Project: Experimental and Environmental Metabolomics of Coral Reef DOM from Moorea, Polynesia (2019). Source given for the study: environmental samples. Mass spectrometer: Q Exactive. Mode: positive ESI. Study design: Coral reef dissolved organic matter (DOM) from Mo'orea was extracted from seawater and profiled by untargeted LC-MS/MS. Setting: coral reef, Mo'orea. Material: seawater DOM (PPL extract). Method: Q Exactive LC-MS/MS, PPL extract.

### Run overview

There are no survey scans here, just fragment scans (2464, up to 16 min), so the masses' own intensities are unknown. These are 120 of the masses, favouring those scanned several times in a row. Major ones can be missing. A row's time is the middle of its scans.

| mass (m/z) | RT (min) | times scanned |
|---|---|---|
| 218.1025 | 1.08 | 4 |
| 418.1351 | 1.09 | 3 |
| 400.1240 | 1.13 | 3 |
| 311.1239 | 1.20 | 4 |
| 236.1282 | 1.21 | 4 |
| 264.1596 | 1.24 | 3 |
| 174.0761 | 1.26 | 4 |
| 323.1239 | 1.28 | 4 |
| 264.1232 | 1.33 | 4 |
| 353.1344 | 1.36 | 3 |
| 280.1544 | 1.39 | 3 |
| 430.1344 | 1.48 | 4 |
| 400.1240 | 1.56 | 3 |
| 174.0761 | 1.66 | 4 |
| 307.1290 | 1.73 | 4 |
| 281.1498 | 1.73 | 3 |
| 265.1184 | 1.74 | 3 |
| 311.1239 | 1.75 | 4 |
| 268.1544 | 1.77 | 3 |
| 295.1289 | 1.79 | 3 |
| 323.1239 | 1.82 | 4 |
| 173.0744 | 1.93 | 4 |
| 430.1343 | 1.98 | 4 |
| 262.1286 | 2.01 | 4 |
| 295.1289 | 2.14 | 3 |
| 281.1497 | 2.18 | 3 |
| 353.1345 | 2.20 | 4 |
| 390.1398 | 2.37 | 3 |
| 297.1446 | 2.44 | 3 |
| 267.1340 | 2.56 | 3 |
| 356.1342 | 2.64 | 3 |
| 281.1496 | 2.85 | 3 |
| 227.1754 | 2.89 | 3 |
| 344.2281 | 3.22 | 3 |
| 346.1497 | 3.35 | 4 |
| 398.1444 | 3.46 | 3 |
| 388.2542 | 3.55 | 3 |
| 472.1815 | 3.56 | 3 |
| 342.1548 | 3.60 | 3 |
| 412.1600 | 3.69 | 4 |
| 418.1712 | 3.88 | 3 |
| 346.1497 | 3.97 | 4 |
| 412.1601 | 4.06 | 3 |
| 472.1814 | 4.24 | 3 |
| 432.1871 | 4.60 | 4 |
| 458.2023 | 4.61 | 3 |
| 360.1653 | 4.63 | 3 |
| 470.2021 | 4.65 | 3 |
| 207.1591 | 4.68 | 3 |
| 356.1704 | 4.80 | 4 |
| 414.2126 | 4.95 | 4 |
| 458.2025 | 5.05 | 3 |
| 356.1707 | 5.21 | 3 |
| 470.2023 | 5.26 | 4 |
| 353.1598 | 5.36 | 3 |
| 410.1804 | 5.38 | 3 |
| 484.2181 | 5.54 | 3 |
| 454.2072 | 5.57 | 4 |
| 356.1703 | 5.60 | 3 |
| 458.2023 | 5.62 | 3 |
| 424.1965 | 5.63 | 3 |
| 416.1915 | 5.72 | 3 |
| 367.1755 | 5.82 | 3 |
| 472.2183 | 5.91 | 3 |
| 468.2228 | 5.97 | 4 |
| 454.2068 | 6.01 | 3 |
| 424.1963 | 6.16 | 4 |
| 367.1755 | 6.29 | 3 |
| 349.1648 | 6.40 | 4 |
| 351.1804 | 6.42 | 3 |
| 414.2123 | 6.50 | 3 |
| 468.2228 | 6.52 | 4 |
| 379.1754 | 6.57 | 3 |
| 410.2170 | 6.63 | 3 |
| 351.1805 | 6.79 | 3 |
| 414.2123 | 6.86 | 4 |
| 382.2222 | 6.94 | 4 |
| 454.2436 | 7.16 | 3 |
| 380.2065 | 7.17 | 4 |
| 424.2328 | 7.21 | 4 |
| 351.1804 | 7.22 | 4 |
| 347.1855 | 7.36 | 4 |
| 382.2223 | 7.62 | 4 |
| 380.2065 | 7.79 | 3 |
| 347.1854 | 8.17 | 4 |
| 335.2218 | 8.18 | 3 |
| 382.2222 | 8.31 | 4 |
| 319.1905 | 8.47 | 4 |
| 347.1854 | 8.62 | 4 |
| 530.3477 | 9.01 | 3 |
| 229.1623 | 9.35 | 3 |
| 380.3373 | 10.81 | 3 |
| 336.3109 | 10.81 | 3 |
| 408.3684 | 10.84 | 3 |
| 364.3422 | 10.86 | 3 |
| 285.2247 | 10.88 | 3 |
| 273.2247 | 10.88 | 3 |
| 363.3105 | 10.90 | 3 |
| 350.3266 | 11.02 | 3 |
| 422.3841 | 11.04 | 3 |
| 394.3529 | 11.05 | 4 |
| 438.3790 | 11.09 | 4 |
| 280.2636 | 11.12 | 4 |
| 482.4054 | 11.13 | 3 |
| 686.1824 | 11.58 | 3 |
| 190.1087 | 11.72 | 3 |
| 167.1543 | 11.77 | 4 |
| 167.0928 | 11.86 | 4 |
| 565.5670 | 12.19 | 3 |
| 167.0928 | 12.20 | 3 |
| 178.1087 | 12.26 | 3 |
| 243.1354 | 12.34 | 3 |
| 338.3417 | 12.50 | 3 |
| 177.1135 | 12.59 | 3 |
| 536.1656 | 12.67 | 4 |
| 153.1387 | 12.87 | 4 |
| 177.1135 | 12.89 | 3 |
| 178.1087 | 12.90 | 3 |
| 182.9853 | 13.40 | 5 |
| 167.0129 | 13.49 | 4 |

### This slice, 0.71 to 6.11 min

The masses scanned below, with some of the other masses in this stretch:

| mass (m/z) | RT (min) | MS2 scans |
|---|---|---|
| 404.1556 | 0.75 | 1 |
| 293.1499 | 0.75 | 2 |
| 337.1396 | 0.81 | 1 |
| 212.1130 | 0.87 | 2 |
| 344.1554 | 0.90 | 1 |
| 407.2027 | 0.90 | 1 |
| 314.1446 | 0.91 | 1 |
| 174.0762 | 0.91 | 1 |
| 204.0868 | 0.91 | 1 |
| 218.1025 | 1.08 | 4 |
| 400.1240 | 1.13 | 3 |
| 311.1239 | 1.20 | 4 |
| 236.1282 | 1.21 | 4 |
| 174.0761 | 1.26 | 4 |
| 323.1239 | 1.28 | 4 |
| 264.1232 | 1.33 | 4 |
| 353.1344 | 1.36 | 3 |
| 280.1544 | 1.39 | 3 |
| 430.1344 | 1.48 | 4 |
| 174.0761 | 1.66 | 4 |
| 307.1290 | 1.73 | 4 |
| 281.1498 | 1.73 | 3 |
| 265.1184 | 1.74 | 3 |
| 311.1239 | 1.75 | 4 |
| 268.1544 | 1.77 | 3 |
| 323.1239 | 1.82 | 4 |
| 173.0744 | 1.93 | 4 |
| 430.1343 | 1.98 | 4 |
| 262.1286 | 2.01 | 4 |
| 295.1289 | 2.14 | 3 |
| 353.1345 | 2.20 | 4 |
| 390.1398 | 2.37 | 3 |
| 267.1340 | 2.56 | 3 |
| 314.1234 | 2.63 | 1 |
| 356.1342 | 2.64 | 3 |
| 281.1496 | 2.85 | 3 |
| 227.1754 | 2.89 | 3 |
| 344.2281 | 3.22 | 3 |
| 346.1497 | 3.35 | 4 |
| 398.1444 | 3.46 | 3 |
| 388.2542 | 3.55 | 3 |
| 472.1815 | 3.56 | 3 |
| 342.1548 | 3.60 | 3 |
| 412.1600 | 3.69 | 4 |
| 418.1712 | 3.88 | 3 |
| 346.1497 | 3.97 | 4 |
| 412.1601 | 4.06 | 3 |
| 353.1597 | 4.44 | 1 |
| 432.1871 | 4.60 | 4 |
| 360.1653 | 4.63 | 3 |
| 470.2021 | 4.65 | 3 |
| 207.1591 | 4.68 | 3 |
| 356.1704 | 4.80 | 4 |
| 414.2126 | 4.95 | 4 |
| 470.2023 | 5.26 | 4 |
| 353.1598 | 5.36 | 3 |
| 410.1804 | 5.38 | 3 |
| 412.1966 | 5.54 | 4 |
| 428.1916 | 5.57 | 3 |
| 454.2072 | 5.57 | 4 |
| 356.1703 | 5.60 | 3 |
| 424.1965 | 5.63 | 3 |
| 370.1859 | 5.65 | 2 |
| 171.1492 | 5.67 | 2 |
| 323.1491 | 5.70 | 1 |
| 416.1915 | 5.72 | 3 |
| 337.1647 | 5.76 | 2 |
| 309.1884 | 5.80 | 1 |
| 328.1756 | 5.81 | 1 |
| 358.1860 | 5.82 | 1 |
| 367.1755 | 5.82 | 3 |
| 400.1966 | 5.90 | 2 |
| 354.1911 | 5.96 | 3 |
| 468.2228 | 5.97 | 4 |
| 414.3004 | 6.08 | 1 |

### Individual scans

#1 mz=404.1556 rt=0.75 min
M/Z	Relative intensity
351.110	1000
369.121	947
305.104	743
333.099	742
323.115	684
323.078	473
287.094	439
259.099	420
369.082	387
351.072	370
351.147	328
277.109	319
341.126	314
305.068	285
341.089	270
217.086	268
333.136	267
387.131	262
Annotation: Best ion formula, uncertain: C17H26NO10+. Another ion of the same compound would help confirm this.

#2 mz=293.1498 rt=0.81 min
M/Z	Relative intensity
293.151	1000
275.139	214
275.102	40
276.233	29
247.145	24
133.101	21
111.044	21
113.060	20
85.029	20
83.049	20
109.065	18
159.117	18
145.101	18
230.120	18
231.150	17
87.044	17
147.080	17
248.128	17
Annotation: C15H21N2O4+; most likely C15H20N2O4 as [M+H]+. No structure assigned. (p = 0.72).
Annotated peaks: 83.049: C5H7O+; 85.029: C4H5O2+; 87.044: C4H7O2+; 109.065: C7H9O+; 111.044: C6H7O2+; 113.060: C6H9O2+; 133.101: C10H13+; 145.101: C11H13+; 147.080: C10H11O+; 159.117: C12H15+; 231.150: C14H19N2O+ (CH2O3 lost); 247.145: C14H19N2O2+ (CH2O2 lost); 248.128: C14H18NO3+ (CH3NO lost); 275.139: C15H19N2O3+ (H2O lost); 293.151: C15H21N2O4+ precursor

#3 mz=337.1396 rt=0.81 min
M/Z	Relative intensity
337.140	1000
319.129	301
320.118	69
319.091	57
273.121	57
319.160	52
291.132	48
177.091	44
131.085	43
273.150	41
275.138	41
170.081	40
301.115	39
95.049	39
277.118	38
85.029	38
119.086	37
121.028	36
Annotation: C16H21N2O6+; most likely C16H20N2O6 as [M+H]+. No structure assigned. (p = 0.77).
Annotated peaks: 85.029: C4H5O2+; 95.049: C6H7O+; 119.086: C9H11+; 121.028: C7H5O2+; 131.085: C10H11+; 170.081: C8H12NO3+; 177.091: C11H13O2+; 273.121: C12H19NO6+•; 277.118: C14H17N2O4+ (C2H4O2 lost); 319.129: C16H19N2O5+ (H2O lost); 337.140: C16H21N2O6+ precursor

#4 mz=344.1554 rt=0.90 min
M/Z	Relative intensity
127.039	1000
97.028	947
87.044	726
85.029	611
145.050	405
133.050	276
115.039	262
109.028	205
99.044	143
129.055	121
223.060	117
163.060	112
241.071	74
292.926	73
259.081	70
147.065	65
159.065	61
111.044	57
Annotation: C12H26NO10+; most likely C12H22O10 as [M+NH4]+. No structure assigned. (p = 1.00). Likely class: Organooxygen compounds.
Annotated peaks: 85.029: C4H5O2+; 87.044: C4H7O2+; 97.028: C5H5O2+; 99.044: C5H7O2+; 109.028: C6H5O2+; 111.044: C6H7O2+; 115.039: C5H7O3+; 127.039: C6H7O3+; 129.055: C6H9O3+; 133.050: C5H9O4+; 145.050: C6H9O4+; 147.065: C6H11O4+; 159.065: C7H11O4+; 163.060: C6H11O5+; 241.071: C11H13O6+; 259.081: C11H15O7+

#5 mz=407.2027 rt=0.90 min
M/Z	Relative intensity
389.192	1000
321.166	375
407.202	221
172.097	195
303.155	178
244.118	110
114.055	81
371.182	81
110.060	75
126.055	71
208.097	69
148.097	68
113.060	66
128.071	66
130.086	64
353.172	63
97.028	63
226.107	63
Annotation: Best formula C17H30N2O9 as [M+H]+; not identified further.
Annotated peaks: 97.028: C5H5O2+; 110.060: C6H8NO+; 113.060: C6H9O2+; 114.055: C5H8NO2+; 126.055: C6H8NO2+; 128.071: C6H10NO2+; 130.086: C6H12NO2+; 148.097: C6H14NO3+; 172.097: C8H14NO3+; 208.097: C11H14NO3+; 226.107: C11H16NO4+; 244.118: C11H18NO5+; 303.155: C13H23N2O6+; 321.166: C13H25N2O7+ (C4H6O2 lost); 353.172: C17H25N2O6+ (3 H2O lost); 371.182: C17H27N2O7+ (2 H2O lost); 389.192: C17H29N2O8+ (H2O lost); 407.202: C17H31N2O9+ precursor

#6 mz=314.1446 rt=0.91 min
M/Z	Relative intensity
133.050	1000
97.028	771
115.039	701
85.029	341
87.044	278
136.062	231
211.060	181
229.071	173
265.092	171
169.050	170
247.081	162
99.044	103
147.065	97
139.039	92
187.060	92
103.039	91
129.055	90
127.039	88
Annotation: C11H24NO9+; most likely C11H20O9 as [M+NH4]+. No structure assigned. (p = 0.98).
Annotated peaks: 85.029: C4H5O2+; 87.044: C4H7O2+; 97.028: C5H5O2+; 99.044: C5H7O2+; 103.039: C4H7O3+; 115.039: C5H7O3+; 127.039: C6H7O3+; 129.055: C6H9O3+; 133.050: C5H9O4+; 139.039: C7H7O3+; 147.065: C6H11O4+; 169.050: C8H9O4+; 187.060: C8H11O5+; 211.060: C10H11O5+; 229.071: C10H13O6+; 247.081: C10H15O7+; 265.092: C10H17O8+

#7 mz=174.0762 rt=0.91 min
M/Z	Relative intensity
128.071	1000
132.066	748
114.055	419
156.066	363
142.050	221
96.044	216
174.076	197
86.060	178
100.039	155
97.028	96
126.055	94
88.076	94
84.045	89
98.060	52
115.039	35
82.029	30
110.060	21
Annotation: Composition C7H12NO4+; not identified further. (p = 1.00). Likely class: Carboxylic acids and derivatives.
Annotated peaks: 84.045: C4H6NO+ (C3H6O3 lost); 86.060: C4H8NO+ (C3H4O3 lost); 88.076: C4H10NO+ (C3H2O3 lost); 96.044: C5H6NO+ (C2H6O3 lost); 97.028: C5H5O2+ (C2H7NO2 lost); 98.060: C5H8NO+ (C2H4O3 lost); 100.039: C4H6NO2+ (C3H6O2 lost); 114.055: C5H8NO2+ (C2H4O2 lost); 126.055: C6H8NO2+ (CH4O2 lost); 128.071: C6H10NO2+ (CH2O2 lost); 132.066: C5H10NO3+ (C2H2O lost); 142.050: C6H8NO3+ (CH4O lost); 156.066: C7H10NO3+ (H2O lost); 174.076: C7H12NO4+ precursor

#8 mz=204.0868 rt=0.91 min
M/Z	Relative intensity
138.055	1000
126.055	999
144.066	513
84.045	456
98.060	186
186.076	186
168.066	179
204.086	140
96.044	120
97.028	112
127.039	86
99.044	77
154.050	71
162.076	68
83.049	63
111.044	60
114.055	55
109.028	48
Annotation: Composition C8H14NO5+; not identified further. (p = 1.00).
Annotated peaks: 83.049: C5H7O+; 84.045: C4H6NO+; 96.044: C5H6NO+; 97.028: C5H5O2+; 98.060: C5H8NO+; 99.044: C5H7O2+; 109.028: C6H5O2+; 111.044: C6H7O2+ (C2H7NO3 lost); 114.055: C5H8NO2+ (C3H6O3 lost); 126.055: C6H8NO2+ (C2H6O3 lost); 127.039: C6H7O3+ (C2H7NO2 lost); 138.055: C7H8NO2+; 144.066: C6H10NO3+ (C2H4O2 lost); 154.050: C7H8NO3+; 162.076: C6H12NO4+ (C2H2O lost); 168.066: C8H10NO3+ (2 H2O lost); 186.076: C8H12NO4+ (H2O lost); 204.086: C8H14NO5+ precursor

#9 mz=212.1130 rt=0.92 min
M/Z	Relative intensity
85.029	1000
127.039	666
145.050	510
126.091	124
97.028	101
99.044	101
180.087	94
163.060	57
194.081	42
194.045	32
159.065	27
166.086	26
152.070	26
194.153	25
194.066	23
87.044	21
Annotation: C7H18NO6+; most likely C7H14O6 as [M+NH4]+. No structure assigned. (p = 0.96). Likely class: Organooxygen compounds.
Ranked candidates for C7H14O6 [M+NH4]+: Methyl beta-galactoside, COC1OC(CO)C(O)C(O)C1O (49%); 1-(5-hydroxy-4-methoxy-1,3-dioxan-2-yl)ethane-1,2-diol, COC1OC(C(O)CO)OCC1O (11%); not listed (40%)
Annotated peaks: 85.029: C4H5O2+; 97.028: C5H5O2+; 99.044: C5H7O2+; 127.039: C6H7O3+; 145.050: C6H9O4+; 163.060: C6H11O5+; 180.087: C6H14NO5+ (CH4O lost)

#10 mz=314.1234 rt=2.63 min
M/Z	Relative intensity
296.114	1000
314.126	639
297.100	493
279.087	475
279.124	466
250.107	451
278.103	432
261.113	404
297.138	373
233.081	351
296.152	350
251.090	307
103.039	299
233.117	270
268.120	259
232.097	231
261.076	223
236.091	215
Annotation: C14H20NO7+; most likely C14H19NO7 as [M+H]+. No structure assigned. (p = 0.84).
Annotated peaks: 103.039: C4H7O3+; 232.097: C13H14NO3+; 233.081: C13H13O4+; 236.091: C12H14NO4+ (C2H6O3 lost); 250.107: C13H16NO4+ (CH2O2 + H2O lost); 261.076: C14H13O5+ (2 H2O + NH3 lost); 278.103: C14H16NO5+ (2 H2O lost); 279.087: C14H15O6+ (H2O + NH3 lost); 296.114: C14H18NO6+ (H2O lost); 314.126: C14H20NO7+ precursor

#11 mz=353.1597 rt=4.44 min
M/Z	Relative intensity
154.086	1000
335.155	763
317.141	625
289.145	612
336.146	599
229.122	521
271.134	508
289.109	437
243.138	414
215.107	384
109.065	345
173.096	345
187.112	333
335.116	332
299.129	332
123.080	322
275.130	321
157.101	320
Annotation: Neutral losses: 3 H2O to 299.129, C6H12O6 to 173.096. Small ions: 157.101 C12H13+, 154.086 C8H12NO2+, 123.080 C8H11O+, 109.065 C7H9O+. No formula scored well. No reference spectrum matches.

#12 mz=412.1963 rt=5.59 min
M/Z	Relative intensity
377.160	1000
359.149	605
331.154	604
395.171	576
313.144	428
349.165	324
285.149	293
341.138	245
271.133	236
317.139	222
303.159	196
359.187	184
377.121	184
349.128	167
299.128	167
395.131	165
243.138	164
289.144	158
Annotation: C20H30NO8+; most likely C20H26O8 as [M+NH4]+. No structure assigned. (p = 0.99).
Annotated peaks: 243.138: C16H19O2+; 271.133: C17H19O3+; 285.149: C18H21O3+; 289.144: C17H21O4+; 299.128: C18H19O4+; 303.159: C18H23O4+; 313.144: C19H21O4+; 317.139: C18H21O5+; 331.154: C19H23O5+; 341.138: C20H21O5+; 349.128: C18H21O7+; 349.165: C19H25O6+ (CH5NO2 lost); 359.149: C20H23O6+ (2 H2O + NH3 lost); 377.160: C20H25O7+ (H2O + NH3 lost); 395.171: C20H27O8+ (NH3 lost)

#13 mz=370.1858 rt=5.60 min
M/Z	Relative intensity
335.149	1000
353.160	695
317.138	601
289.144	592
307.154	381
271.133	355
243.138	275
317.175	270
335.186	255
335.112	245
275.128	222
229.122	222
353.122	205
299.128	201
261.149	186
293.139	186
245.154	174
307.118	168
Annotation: C18H28NO7+; most likely C18H24O7 as [M+NH4]+. No structure assigned. (p = 0.99).
Annotated peaks: 229.122: C15H17O2+; 243.138: C16H19O2+; 245.154: C16H21O2+; 261.149: C16H21O3+; 271.133: C17H19O3+; 275.128: C16H19O4+; 289.144: C17H21O4+; 293.139: C16H21O5+ (C2H7NO2 lost); 299.128: C18H19O4+; 307.118: C16H19O6+; 307.154: C17H23O5+ (CH5NO2 lost); 317.138: C18H21O5+ (2 H2O + NH3 lost); 335.149: C18H23O6+ (H2O + NH3 lost); 353.160: C18H25O7+ (NH3 lost)

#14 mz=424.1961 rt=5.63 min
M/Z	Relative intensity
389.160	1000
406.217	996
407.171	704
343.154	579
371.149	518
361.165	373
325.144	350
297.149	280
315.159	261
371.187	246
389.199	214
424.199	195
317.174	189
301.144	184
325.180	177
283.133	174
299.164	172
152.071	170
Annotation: C21H30NO8+; most likely C21H26O8 as [M+NH4]+. No structure assigned. (p = 0.93).
Annotated peaks: 152.071: C8H10NO2+; 283.133: C18H19O3+; 297.149: C19H21O3+; 299.164: C19H23O3+; 301.144: C18H21O4+; 315.159: C19H23O4+; 317.174: C19H25O4+; 325.144: C20H21O4+; 343.154: C20H23O5+; 361.165: C20H25O6+ (CH5NO2 lost); 371.149: C21H23O6+ (2 H2O + NH3 lost); 389.160: C21H25O7+ (H2O + NH3 lost); 407.171: C21H27O8+ (NH3 lost); 424.199: C21H30NO8+ precursor

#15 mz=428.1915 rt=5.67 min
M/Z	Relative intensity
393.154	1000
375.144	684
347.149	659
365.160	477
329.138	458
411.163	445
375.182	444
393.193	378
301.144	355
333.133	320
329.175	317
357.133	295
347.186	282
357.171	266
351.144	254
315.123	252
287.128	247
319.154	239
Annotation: C20H30NO9+; most likely C20H26O9 as [M+NH4]+. No structure assigned. (p = 0.97).
Annotated peaks: 287.128: C17H19O4+; 301.144: C18H21O4+; 315.123: C18H19O5+; 319.154: C18H23O5+; 329.138: C19H21O5+; 333.133: C18H21O6+; 347.149: C19H23O6+; 351.144: C18H23O7+ (C2H7NO2 lost); 357.133: C20H21O6+; 365.160: C19H25O7+ (CH5NO2 lost); 375.144: C20H23O7+ (2 H2O + NH3 lost); 393.154: C20H25O8+ (H2O + NH3 lost)

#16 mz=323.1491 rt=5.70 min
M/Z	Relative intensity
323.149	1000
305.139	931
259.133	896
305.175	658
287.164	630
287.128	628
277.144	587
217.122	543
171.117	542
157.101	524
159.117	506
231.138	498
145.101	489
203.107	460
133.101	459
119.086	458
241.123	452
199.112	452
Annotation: Composition C17H23O6+; not identified further. (p = 1.00).
Annotated peaks: 119.086: C9H11+; 133.101: C10H13+; 145.101: C11H13+; 157.101: C12H13+; 159.117: C12H15+; 171.117: C13H15+; 199.112: C14H15O+; 203.107: C13H15O2+; 217.122: C14H17O2+; 231.138: C15H19O2+ (C2H4O4 lost); 241.123: C16H17O2+; 259.133: C16H19O3+ (CH2O2 + H2O lost); 277.144: C16H21O4+ (CH2O2 lost); 287.128: C17H19O4+ (2 H2O lost); 305.139: C17H21O5+ (H2O lost); 323.149: C17H23O6+ precursor

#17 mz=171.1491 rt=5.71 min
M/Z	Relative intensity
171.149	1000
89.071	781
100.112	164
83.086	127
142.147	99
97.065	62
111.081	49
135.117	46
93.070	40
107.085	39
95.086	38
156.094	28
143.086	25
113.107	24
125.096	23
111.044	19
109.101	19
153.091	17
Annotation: C9H19N2O+; most likely C9H18N2O as [M+H]+. No structure assigned. (p = 0.96).
Annotated peaks: 83.086: C6H11+ (C3H8N2O lost); 89.071: C3H9N2O+ (C6H10 lost); 93.070: C7H9+; 95.086: C7H11+ (C2H8N2O lost); 97.065: C6H9O+ (C3H10N2 lost); 100.112: C6H14N+ (C3H5NO lost); 107.085: C8H11+; 111.081: C7H11O+ (C2H8N2 lost); 171.149: C9H19N2O+ precursor

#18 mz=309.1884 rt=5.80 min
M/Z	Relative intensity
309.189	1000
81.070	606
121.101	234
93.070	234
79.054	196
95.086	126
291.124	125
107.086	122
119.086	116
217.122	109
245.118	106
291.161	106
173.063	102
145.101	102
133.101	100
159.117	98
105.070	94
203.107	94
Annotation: Small ions: 159.117 C12H15+, 145.101 C11H13+, 133.101 C10H13+, 121.101 C9H13+, 119.086 C9H11+, 107.086 C8H11+, 105.070 C8H9+, 95.086 C7H11+, 93.070 C7H9+, 81.070 C6H9+, 79.054 C6H7+. Candidate ion formulas, none certain: C18H29O2S+, score 0.30. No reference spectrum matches.

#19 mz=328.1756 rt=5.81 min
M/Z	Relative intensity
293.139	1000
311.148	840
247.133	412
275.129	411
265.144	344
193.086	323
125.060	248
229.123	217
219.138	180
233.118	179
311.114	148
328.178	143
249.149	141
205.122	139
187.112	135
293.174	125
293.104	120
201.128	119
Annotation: C16H26NO6+; most likely C16H22O6 as [M+NH4]+. No structure assigned. (p = 0.97).
Annotated peaks: 125.060: C7H9O2+; 187.112: C13H15O+; 193.086: C11H13O3+; 201.128: C14H17O+; 205.122: C13H17O2+; 219.138: C14H19O2+; 229.123: C15H17O2+; 233.118: C14H17O3+; 247.133: C15H19O3+; 249.149: C15H21O3+ (CH5NO3 lost); 265.144: C15H21O4+ (CH5NO2 lost); 275.129: C16H19O4+ (2 H2O + NH3 lost); 293.139: C16H21O5+ (H2O + NH3 lost); 311.148: C16H23O6+ (NH3 lost); 328.178: C16H26NO6+ precursor

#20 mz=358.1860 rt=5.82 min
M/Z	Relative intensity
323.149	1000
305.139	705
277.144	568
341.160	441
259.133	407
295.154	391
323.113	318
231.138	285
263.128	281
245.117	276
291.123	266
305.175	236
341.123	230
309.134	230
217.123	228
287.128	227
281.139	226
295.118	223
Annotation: C17H28NO7+; most likely C17H24O7 as [M+NH4]+. No structure assigned. (p = 0.97).
Ranked candidates for C17H24O7 [M+NH4]+: COC(=O)CC1C(=O)OC2OC3(C)CCC4C(C)CCC1C24OO3 (14%); not listed (86%)
Annotated peaks: 217.123: C14H17O2+; 231.138: C15H19O2+; 245.117: C15H17O3+; 259.133: C16H19O3+; 263.128: C15H19O4+; 277.144: C16H21O4+; 281.139: C15H21O5+ (C2H7NO2 lost); 287.128: C17H19O4+; 291.123: C16H19O5+; 295.118: C15H19O6+; 295.154: C16H23O5+ (CH5NO2 lost); 305.139: C17H21O5+ (2 H2O + NH3 lost); 309.134: C16H21O6+; 323.149: C17H23O6+ (H2O + NH3 lost); 341.160: C17H25O7+ (NH3 lost)

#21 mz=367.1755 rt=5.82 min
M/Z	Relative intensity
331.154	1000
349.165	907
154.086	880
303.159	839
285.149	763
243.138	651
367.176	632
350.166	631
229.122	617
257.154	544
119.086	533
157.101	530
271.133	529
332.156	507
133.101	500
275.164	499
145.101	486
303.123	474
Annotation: C19H27O7+; most likely C19H26O7 as [M+H]+. No structure assigned. (p = 0.95).
Annotated peaks: 119.086: C9H11+; 133.101: C10H13+; 145.101: C11H13+; 157.101: C12H13+; 229.122: C15H17O2+; 243.138: C16H19O2+; 257.154: C17H21O2+; 271.133: C17H19O3+; 275.164: C17H23O3+ (C2H4O4 lost); 285.149: C18H21O3+; 303.123: C17H19O5+; 303.159: C18H23O4+ (CH2O2 + H2O lost); 331.154: C19H23O5+ (2 H2O lost); 349.165: C19H25O6+ (H2O lost); 367.176: C19H27O7+ precursor

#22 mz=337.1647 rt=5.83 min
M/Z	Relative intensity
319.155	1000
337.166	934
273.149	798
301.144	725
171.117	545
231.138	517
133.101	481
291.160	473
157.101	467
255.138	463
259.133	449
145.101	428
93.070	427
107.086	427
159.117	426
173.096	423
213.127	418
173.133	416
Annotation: Composition C18H25O6+; not identified further. (p = 1.00).
Annotated peaks: 93.070: C7H9+; 107.086: C8H11+; 133.101: C10H13+; 145.101: C11H13+; 157.101: C12H13+; 159.117: C12H15+; 171.117: C13H15+; 173.096: C12H13O+; 173.133: C13H17+; 213.127: C15H17O+; 231.138: C15H19O2+; 255.138: C17H19O2+; 259.133: C16H19O3+ (C2H6O3 lost); 273.149: C17H21O3+ (CH2O2 + H2O lost); 291.160: C17H23O4+ (CH2O2 lost); 301.144: C18H21O4+ (2 H2O lost); 319.155: C18H23O5+ (H2O lost); 337.166: C18H25O6+ precursor

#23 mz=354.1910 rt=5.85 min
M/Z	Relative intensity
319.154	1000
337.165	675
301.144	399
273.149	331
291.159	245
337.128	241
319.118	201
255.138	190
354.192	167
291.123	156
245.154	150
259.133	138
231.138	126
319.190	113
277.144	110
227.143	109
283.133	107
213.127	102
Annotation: Composition C18H28NO6+; not identified further. (p = 1.00).
Annotated peaks: 213.127: C15H17O+; 227.143: C16H19O+; 231.138: C15H19O2+; 245.154: C16H21O2+; 255.138: C17H19O2+; 259.133: C16H19O3+; 273.149: C17H21O3+; 277.144: C16H21O4+ (C2H7NO2 lost); 283.133: C18H19O3+; 291.123: C16H19O5+; 291.159: C17H23O4+ (CH5NO2 lost); 301.144: C18H21O4+ (2 H2O + NH3 lost); 319.154: C18H23O5+ (H2O + NH3 lost); 337.165: C18H25O6+ (NH3 lost); 354.192: C18H28NO6+ precursor

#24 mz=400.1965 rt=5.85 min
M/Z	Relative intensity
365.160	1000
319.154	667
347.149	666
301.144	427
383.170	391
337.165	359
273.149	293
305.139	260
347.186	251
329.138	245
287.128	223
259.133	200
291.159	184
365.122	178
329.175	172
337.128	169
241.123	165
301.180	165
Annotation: C19H30NO8+; most likely C19H26O8 as [M+NH4]+. No structure assigned. (p = 0.97).
Annotated peaks: 241.123: C16H17O2+; 259.133: C16H19O3+; 273.149: C17H21O3+; 287.128: C17H19O4+; 291.159: C17H23O4+; 301.144: C18H21O4+; 305.139: C17H21O5+; 319.154: C18H23O5+; 329.138: C19H21O5+; 337.128: C17H21O7+; 337.165: C18H25O6+ (CH5NO2 lost); 347.149: C19H23O6+ (2 H2O + NH3 lost); 365.160: C19H25O7+ (H2O + NH3 lost); 383.170: C19H27O8+ (NH3 lost)

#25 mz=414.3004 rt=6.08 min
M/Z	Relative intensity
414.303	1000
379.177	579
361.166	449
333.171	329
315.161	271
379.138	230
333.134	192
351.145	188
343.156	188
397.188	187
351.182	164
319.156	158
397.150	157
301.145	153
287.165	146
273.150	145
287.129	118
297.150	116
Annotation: No formula scored well. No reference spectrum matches.

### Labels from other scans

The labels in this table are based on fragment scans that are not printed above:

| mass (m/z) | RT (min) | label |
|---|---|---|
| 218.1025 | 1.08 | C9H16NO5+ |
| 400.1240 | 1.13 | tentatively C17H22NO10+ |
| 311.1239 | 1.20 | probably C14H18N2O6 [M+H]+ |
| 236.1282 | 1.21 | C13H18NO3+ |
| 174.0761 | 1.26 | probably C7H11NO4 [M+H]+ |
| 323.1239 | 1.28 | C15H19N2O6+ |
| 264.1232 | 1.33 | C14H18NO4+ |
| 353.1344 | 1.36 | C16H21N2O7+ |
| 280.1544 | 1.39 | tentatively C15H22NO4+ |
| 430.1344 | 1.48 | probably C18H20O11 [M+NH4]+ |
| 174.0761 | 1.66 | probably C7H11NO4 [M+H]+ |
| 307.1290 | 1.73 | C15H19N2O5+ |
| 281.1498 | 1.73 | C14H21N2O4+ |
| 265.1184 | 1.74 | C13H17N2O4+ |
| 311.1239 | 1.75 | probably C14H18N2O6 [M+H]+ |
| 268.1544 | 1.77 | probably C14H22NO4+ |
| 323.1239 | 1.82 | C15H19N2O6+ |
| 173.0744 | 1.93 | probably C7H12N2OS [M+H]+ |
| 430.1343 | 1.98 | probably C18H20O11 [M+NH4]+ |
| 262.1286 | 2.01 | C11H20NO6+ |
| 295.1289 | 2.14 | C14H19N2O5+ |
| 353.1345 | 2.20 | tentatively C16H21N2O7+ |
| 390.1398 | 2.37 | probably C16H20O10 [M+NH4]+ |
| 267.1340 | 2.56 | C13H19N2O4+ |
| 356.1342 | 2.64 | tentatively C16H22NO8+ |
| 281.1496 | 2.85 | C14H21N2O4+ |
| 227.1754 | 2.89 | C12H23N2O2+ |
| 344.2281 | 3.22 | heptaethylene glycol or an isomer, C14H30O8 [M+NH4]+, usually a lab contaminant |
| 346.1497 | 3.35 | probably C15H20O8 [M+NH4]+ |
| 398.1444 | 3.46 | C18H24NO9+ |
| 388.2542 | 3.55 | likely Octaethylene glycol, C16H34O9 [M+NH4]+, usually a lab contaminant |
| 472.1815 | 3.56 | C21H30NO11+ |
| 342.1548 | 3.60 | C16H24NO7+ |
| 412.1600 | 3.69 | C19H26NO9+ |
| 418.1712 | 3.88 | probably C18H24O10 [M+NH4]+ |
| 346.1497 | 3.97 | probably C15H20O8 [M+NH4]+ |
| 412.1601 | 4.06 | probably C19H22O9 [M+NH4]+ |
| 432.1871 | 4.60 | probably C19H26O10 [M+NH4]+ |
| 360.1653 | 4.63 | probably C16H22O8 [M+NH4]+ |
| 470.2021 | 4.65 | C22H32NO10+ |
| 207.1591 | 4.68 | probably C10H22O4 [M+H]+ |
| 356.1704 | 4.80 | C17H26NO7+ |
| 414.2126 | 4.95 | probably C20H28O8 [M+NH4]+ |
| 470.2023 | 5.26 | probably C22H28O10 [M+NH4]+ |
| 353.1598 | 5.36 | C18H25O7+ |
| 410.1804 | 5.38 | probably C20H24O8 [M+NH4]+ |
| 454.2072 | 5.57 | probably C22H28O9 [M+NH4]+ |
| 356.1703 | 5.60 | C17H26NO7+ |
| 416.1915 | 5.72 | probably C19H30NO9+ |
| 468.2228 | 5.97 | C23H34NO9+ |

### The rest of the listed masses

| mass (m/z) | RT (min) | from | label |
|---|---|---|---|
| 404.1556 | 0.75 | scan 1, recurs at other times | tentatively C17H26NO10+ (perhaps background, or a peak's tail) |
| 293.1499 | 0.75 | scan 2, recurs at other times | probably C15H20N2O4 [M+H]+ (perhaps background, or a peak's tail) |
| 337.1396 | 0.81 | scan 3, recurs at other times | probably C16H20N2O6 [M+H]+ (perhaps background, or a peak's tail) |
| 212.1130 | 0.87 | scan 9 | probably C7H14O6 [M+NH4]+ |
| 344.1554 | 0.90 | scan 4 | probably C12H22O10 [M+NH4]+ |
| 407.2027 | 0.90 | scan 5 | probably C17H30N2O9 [M+H]+ |
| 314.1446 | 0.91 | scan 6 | probably C11H20O9 [M+NH4]+ |
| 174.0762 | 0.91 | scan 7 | C7H12NO4+ |
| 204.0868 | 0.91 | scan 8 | C8H14NO5+ |
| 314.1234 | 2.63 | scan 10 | probably C14H19NO7 [M+H]+ |
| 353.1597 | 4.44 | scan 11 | unknown |
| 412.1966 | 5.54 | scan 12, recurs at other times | probably C20H26O8 [M+NH4]+ (perhaps background, or a peak's tail) |
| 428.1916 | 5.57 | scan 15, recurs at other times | probably C20H26O9 [M+NH4]+ (perhaps background, or a peak's tail) |
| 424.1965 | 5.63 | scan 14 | probably C21H26O8 [M+NH4]+ |
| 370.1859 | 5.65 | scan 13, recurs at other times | probably C18H24O7 [M+NH4]+ (perhaps background, or a peak's tail) |
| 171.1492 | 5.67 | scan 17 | probably C9H18N2O [M+H]+ |
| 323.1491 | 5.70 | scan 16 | C17H23O6+ |
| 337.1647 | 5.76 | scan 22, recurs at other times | C18H25O6+ (perhaps background, or a peak's tail) |
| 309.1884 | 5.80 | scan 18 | unknown |
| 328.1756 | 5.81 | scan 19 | probably C16H22O6 [M+NH4]+ |
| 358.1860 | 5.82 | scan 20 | probably C17H24O7 [M+NH4]+ |
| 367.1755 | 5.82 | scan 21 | probably C19H26O7 [M+H]+ |
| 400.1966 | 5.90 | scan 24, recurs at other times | probably C19H26O8 [M+NH4]+ (perhaps background, or a peak's tail) |
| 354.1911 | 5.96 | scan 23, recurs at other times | C18H28NO6+ (perhaps background, or a peak's tail) |
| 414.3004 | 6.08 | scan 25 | unknown |